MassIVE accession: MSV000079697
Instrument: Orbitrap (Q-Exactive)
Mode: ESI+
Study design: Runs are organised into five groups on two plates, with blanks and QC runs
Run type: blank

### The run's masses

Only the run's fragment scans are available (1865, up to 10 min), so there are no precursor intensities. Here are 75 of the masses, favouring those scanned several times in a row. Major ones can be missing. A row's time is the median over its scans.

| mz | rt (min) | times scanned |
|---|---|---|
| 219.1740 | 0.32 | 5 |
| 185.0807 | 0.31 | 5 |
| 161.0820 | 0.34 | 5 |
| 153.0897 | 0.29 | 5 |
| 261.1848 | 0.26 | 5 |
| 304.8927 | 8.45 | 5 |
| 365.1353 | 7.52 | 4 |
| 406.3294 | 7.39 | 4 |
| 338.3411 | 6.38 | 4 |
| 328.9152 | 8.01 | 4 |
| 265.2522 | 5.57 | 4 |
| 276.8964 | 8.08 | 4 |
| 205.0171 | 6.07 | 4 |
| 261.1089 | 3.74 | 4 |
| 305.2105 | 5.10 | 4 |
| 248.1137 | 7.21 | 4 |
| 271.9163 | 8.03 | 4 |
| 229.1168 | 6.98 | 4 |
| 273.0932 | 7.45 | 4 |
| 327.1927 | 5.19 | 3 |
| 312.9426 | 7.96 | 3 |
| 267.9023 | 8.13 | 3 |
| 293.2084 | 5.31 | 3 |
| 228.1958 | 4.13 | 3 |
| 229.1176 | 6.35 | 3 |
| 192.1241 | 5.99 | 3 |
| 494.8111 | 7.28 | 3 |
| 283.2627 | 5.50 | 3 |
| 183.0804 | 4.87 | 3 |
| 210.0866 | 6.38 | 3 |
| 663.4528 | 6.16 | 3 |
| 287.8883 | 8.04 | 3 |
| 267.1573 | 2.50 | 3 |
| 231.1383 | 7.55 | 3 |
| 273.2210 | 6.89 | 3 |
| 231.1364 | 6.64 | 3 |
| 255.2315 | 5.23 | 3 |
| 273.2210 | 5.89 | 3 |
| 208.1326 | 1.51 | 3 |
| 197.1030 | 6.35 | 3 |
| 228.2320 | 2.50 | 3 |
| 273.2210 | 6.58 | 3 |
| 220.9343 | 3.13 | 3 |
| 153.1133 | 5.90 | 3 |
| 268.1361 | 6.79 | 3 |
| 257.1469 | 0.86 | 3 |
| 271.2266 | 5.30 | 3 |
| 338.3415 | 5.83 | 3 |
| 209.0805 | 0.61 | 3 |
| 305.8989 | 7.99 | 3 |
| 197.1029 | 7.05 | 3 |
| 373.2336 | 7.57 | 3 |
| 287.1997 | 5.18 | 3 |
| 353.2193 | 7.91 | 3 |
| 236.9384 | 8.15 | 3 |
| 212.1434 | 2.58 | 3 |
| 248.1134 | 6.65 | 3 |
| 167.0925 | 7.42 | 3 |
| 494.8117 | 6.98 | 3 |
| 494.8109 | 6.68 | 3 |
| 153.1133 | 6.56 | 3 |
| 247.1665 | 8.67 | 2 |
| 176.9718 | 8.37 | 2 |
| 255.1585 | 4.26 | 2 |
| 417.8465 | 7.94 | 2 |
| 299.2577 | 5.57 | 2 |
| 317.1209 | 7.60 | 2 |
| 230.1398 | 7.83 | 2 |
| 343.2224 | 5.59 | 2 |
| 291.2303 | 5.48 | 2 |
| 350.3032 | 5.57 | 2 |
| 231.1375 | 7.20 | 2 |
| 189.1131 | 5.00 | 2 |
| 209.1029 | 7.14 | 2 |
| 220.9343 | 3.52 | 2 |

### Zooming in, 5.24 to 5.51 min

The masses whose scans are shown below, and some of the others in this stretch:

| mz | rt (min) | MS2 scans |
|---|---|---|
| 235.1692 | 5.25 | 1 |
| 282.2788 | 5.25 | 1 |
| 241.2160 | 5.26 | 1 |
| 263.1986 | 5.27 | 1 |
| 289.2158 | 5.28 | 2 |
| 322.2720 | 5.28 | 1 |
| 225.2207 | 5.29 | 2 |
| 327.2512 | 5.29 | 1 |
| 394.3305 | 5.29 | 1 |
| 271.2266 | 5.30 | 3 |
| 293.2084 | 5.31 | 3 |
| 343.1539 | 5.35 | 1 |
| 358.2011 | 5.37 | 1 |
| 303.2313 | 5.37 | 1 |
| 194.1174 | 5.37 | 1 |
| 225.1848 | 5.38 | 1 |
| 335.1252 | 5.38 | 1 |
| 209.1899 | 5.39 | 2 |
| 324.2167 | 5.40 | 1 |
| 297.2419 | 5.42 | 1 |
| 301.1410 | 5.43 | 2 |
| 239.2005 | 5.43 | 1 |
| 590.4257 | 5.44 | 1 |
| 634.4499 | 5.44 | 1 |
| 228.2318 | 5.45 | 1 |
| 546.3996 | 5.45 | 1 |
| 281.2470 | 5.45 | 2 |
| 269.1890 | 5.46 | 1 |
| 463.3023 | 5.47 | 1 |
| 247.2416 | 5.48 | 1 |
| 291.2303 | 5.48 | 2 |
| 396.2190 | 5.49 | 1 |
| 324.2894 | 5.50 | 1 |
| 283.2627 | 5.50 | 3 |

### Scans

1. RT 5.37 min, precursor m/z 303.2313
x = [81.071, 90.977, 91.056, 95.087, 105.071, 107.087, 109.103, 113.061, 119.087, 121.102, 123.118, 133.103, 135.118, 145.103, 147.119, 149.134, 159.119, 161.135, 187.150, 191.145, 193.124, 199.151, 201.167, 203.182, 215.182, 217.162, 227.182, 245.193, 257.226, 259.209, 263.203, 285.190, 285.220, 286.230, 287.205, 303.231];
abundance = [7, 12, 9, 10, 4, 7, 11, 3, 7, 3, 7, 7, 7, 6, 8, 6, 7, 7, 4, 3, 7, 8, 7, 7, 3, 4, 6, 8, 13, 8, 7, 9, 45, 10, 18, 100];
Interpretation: Ion formula C20H31O2+; adduct and structure open.

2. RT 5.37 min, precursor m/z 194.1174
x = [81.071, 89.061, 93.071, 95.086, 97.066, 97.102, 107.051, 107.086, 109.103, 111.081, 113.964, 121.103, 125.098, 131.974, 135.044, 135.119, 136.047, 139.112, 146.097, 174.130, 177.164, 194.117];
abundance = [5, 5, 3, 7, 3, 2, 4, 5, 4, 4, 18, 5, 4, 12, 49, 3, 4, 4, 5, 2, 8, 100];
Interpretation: C11H16NO2+; most likely C11H15NO2 as [M+H]+. No structure assigned. This scan alone may not settle the call. Confidence 0.78.
Fragment ions: 81.071: C6H9+ (C5H7NO2 lost) | 95.086: C7H11+ (C4H5NO2 lost) | 97.102: C7H13+ (C4H3NO2 lost) | 107.086: C8H11+ (C3H5NO2 lost) | 111.081: C7H11O+ (C4H5NO lost) | 135.044: C8H7O2+ (C3H9N lost) | 139.112: C9H15O+ (C2HNO lost) | 146.097: C10H12N+ (CH4O2 lost) | 194.117: C11H16NO2+ precursor

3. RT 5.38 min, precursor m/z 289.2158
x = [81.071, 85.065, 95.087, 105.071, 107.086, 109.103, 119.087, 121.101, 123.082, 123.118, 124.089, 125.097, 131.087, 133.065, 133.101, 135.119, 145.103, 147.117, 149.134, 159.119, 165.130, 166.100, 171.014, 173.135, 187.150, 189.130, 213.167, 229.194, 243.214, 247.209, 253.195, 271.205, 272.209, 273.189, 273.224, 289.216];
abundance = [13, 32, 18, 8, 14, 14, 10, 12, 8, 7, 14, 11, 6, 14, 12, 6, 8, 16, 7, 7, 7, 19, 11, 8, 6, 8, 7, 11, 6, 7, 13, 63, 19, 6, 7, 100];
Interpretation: Ion formula C19H29O2+; adduct and structure open. This scan alone may not settle the call.

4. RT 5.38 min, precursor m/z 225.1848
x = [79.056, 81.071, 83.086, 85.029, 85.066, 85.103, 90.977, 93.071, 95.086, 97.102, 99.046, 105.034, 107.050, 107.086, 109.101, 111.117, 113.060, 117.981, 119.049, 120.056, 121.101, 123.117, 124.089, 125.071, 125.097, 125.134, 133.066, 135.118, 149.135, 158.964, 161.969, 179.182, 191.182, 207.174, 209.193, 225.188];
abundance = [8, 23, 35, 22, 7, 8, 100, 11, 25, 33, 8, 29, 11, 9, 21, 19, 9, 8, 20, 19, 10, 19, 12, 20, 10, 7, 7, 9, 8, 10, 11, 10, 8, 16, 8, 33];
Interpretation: Tentative composition C14H25O2+. Confidence 0.81.
Fragment ions: 81.071: C6H9+ (C8H16O2 lost) | 83.086: C6H11+ (C8H14O2 lost) | 85.029: C4H5O2+ (C10H20 lost) | 95.086: C7H11+ (C7H14O2 lost) | 97.102: C7H13+ (C7H12O2 lost) | 107.050: C7H7O+ | 107.086: C8H11+ (C6H14O2 lost) | 109.101: C8H13+ (C6H12O2 lost) | 111.117: C8H15+ (C6H10O2 lost) | 113.060: C6H9O2+ (C8H16 lost) | 121.101: C9H13+ (C5H12O2 lost) | 123.117: C9H15+ (C5H10O2 lost) | 125.097: C8H13O+ (C6H12O lost) | 207.174: C14H23O+ (H2O lost)
Ranked candidates for C14H24O2 [M+H]+: CC#CC(=O)OCCCCCCCCCC (in silico), p=0.06 | other, p=0.94

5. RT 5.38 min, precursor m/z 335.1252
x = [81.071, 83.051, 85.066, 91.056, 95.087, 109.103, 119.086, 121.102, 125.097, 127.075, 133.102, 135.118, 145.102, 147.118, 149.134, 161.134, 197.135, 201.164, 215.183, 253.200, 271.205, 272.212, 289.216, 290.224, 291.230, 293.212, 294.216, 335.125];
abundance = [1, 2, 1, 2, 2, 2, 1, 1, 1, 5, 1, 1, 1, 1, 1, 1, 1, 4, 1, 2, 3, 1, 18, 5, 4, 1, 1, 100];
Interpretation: Ion formula C19H20NaO4+; adduct and structure open. Another ion of the same compound would help confirm this.

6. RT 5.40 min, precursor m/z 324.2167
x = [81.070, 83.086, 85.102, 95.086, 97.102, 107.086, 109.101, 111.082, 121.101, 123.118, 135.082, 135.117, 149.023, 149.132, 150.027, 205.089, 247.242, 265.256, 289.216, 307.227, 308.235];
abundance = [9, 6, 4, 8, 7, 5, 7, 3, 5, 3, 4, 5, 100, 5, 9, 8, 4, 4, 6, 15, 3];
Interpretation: C18H30NO4+; most likely C18H26O4 as [M+NH4]+. No structure assigned. Confidence 0.98.
Fragment ions: 81.070: C6H9+ | 83.086: C6H11+ | 85.102: C6H13+ | 95.086: C7H11+ | 97.102: C7H13+ | 107.086: C8H11+ | 109.101: C8H13+ | 121.101: C9H13+ | 135.117: C10H15+ (C8H15NO4 lost) | 149.023: C8H5O3+ | 149.132: C11H17+ (C7H13NO4 lost)
Ranked candidates for C18H26O4 [M+NH4]+: 1-O-butyl 2-O-hexyl benzene-1,2-dicarboxylate, CCCCCCOC(=O)c1ccccc1C(=O)OCCCC, p=0.11 | other, p=0.89

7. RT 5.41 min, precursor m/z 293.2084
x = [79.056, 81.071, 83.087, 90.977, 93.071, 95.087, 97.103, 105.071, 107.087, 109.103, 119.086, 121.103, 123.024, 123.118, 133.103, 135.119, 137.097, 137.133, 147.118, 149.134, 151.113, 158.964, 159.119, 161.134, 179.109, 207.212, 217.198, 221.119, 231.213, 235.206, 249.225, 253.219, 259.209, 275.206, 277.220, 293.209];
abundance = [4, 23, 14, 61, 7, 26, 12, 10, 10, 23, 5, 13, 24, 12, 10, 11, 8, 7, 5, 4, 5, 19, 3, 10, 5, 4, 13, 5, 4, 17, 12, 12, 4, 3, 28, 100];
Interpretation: Tentative composition C16H30NaO3+. Another ion of the same compound would help confirm this.

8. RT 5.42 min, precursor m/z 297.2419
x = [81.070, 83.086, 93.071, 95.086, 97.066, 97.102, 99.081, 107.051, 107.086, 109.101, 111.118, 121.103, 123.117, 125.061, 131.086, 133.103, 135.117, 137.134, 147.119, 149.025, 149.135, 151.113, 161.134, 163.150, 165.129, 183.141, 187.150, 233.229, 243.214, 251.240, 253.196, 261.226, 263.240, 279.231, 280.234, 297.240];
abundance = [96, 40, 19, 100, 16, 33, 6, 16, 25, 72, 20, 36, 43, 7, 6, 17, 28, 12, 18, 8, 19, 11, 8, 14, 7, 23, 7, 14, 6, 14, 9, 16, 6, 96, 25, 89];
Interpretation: Neutral losses: H2O to 279.231. By mass alone: 123.117 C9H15+, 109.101 C8H13+, 107.086 C8H11+, 97.102 C7H13+, 95.086 C7H11+, 83.086 C6H11+, 81.070 C6H9+.

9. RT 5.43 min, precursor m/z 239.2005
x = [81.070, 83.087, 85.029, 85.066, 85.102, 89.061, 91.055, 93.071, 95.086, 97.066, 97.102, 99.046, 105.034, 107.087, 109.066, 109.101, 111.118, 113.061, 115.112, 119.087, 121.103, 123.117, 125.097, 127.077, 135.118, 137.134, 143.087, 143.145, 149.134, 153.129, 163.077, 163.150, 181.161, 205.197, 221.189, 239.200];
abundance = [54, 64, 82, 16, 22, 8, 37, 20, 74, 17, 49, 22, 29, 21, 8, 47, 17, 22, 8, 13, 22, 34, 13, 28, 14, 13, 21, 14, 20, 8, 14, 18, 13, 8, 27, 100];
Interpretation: Ion formula C15H27O2+; adduct and structure open.

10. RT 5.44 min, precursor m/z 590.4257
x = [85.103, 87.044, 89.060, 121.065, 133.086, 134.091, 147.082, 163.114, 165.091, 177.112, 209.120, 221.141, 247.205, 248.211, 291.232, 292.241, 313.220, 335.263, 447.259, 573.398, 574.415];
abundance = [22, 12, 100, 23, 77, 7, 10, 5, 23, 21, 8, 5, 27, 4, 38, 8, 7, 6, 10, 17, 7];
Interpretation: Tentatively CCCCCCCCCc1ccc(OCCOCCOCCOCCOCCOCCOCCOCCO)cc1 or a related isomer (C31H56O9, [M+NH4]+). Confidence 0.52.
Fragment ions: 87.044: C4H7O2+ | 121.065: C8H9O+ | 165.091: C10H13O2+ | 291.232: C19H31O2+
Ranked candidates for C31H56O9 [M+NH4]+: CCCCCCCCCc1ccc(OCCOCCOCCOCCOCCOCCOCCOCCO)cc1, p=0.30 | CCCCCCC(C)(C)c1ccc(OCCOCCOCCOCCOCCOCCOCCOCCO)cc1, p=0.20 | other, p=0.50

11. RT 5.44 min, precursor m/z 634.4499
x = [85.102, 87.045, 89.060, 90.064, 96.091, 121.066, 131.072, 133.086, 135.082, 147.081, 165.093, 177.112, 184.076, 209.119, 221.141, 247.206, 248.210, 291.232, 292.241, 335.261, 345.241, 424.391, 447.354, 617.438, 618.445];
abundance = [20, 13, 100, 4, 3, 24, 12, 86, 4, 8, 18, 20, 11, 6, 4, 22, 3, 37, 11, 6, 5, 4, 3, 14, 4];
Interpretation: [M+NH4]+ of C33H60O10; best candidate, uncertain: Nonoxynol-9, CCCCCCCCCc1ccc(OCCOCCOCCOCCOCCOCCOCCOCCOCCO)cc1. Confidence 0.61.
Fragment ions: 85.102: C6H13+ | 89.060: C4H9O2+ | 133.086: C6H13O3+ | 135.082: C9H11O+ | 147.081: C10H11O+ | 177.112: C8H17O4+ | 184.076: C12H10NO+ | 247.206: C17H27O+ | 291.232: C19H31O2+ | 292.241: C19H32O2+•
Ranked candidates for C33H60O10 [M+NH4]+: Nonoxynol-9, CCCCCCCCCc1ccc(OCCOCCOCCOCCOCCOCCOCCOCCOCCO)cc1, p=0.61 | CCC(C)CCC(CC)c1ccc(OCCOCCOCCOCCOCCOCCOCCOCCOCCO)cc1, p=0.06 | CCC(C)CC(C)(CC)c1ccc(OCCOCCOCCOCCOCCOCCOCCOCCOCCO)cc1, p=0.05 | CCCCCCCCCc1ccccc1OCCOCCOCCOCCOCCOCCOCCOCCOCCO, p=0.03 | other, p=0.25

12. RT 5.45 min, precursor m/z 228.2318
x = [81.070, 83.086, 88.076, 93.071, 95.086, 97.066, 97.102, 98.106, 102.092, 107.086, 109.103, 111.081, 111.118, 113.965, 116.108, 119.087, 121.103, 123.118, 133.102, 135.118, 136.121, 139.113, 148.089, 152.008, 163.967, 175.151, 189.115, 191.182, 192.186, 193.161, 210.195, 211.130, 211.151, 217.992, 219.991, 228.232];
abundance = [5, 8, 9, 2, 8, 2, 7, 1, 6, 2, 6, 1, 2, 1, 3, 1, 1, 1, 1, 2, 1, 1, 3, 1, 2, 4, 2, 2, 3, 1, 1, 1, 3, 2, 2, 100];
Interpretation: C14H30NO+; most likely C14H29NO as [M+H]+. No structure assigned.

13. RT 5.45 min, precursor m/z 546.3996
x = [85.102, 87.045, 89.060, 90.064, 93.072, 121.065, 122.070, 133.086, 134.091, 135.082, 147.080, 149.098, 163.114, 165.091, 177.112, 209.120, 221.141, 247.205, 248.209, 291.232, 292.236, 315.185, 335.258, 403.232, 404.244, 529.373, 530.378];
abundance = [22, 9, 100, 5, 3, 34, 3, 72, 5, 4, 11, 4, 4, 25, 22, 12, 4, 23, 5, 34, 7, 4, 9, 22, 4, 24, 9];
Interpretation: Tentatively CCCCCCCCCc1ccc(OCCOCCOCCOCCOCCOCCOCCO)cc1 or a related isomer (C29H52O8, [M+NH4]+). Confidence 0.52.
Fragment ions: 85.102: C6H13+ | 87.045: C4H7O2+ | 121.065: C8H9O+ | 147.080: C10H11O+ | 165.091: C10H13O2+ | 209.120: C15H15N+•
Ranked candidates for C29H52O8 [M+NH4]+: CCCCCCCCCc1ccc(OCCOCCOCCOCCOCCOCCOCCO)cc1, p=0.22 | CCCCCCC(C)(C)c1ccc(OCCOCCOCCOCCOCCOCCOCCO)cc1, p=0.18 | other, p=0.60

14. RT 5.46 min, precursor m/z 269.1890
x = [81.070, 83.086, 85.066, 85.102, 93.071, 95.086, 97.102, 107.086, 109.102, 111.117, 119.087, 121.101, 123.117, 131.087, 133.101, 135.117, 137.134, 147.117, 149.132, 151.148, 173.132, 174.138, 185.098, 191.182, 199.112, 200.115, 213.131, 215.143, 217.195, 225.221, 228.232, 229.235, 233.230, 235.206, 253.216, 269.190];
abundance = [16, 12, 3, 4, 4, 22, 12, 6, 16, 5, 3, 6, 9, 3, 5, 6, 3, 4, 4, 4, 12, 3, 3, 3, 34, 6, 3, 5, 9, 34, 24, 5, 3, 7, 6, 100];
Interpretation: Tentative composition C19H25O+. This scan alone may not settle the call. Confidence 0.73.
Fragment ions: 81.070: C6H9+ (C13H16O lost) | 83.086: C6H11+ (C13H14O lost) | 85.102: C6H13+ (C13H12O lost) | 95.086: C7H11+ (C12H14O lost) | 97.102: C7H13+ (C12H12O lost) | 107.086: C8H11+ (C11H14O lost) | 109.102: C8H13+ (C11H12O lost) | 111.117: C8H15+ (C11H10O lost) | 121.101: C9H13+ (C10H12O lost) | 123.117: C9H15+ (C10H10O lost) | 133.101: C10H13+ (C9H12O lost) | 135.117: C10H15+ (C9H10O lost) | 147.117: C11H15+ (C8H10O lost) | 149.132: C11H17+ (C8H8O lost) | 151.148: C11H19+ (C8H6O lost) | 173.132: C13H17+ (C6H8O lost) | 199.112: C14H15O+ (C5H10 lost) | 215.143: C15H19O+ (C4H6 lost) | 269.190: C19H25O+ precursor

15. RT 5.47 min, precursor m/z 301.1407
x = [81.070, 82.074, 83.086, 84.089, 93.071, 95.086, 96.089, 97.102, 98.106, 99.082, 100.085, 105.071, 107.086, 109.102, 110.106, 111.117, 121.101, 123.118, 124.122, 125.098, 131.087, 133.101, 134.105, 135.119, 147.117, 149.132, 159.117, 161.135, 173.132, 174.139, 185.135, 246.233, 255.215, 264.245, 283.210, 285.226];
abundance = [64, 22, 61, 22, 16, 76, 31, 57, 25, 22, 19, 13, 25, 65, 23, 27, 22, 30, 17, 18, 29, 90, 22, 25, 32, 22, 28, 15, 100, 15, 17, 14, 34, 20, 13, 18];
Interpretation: By mass alone: 147.117 C11H15+, 133.101 C10H13+, 121.101 C9H13+, 111.117 C8H15+, 109.102 C8H13+, 107.086 C8H11+, 97.102 C7H13+, 95.086 C7H11+, 83.086 C6H11+, 81.070 C6H9+.

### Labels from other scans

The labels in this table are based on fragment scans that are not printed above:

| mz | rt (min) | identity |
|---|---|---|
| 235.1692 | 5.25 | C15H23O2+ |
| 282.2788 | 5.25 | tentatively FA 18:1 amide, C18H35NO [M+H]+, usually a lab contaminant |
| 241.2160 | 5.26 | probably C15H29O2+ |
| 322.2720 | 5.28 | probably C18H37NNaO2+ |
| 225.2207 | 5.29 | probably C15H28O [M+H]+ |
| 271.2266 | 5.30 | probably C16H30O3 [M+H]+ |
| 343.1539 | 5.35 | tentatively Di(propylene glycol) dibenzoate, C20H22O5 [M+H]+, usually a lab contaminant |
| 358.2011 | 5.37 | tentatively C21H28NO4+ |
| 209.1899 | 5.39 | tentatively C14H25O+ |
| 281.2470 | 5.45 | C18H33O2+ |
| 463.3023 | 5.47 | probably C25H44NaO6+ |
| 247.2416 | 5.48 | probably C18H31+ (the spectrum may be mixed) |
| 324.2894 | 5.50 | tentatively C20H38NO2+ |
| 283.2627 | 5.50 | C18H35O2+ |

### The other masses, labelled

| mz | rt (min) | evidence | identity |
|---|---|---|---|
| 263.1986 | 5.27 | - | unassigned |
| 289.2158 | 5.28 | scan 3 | probably C19H29O2+ |
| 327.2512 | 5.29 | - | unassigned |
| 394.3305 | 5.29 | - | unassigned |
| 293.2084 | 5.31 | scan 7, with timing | probably [M+Na]+ of the molecule that gives 271.2266 (C16H30O3) |
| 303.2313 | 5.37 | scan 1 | probably C20H31O2+ |
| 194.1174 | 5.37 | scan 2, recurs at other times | probably C11H15NO2 [M+H]+ (perhaps background, or a peak's tail) |
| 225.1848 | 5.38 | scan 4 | tentatively C14H25O2+ |
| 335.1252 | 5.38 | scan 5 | probably C19H20NaO4+ |
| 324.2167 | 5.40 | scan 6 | probably C18H26O4 [M+NH4]+ |
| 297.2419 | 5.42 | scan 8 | unassigned |
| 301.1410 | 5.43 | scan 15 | unassigned |
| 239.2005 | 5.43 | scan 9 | probably C15H27O2+ |
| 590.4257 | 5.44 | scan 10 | tentatively CCCCCCCCCc1ccc(OCCOCCOCCOCCOCCOCCOCCOCCO)cc1 or an isomer, C31H56O9 [M+NH4]+, usually a lab contaminant |
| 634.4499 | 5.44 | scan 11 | tentatively Nonoxynol-9, C33H60O10 [M+NH4]+, usually a lab contaminant |
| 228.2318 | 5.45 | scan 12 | probably C14H29NO [M+H]+ |
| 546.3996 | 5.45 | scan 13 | tentatively CCCCCCCCCc1ccc(OCCOCCOCCOCCOCCOCCOCCO)cc1 or an isomer, C29H52O8 [M+NH4]+, usually a lab contaminant |
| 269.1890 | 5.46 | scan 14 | tentatively C19H25O+ |
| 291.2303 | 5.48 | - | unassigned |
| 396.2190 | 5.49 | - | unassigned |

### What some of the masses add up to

- At 5.30 min, 2 masses probably come from one molecule, C16H30O3: 271.2266 [M+H]+ and 293.2084 [M+Na]+.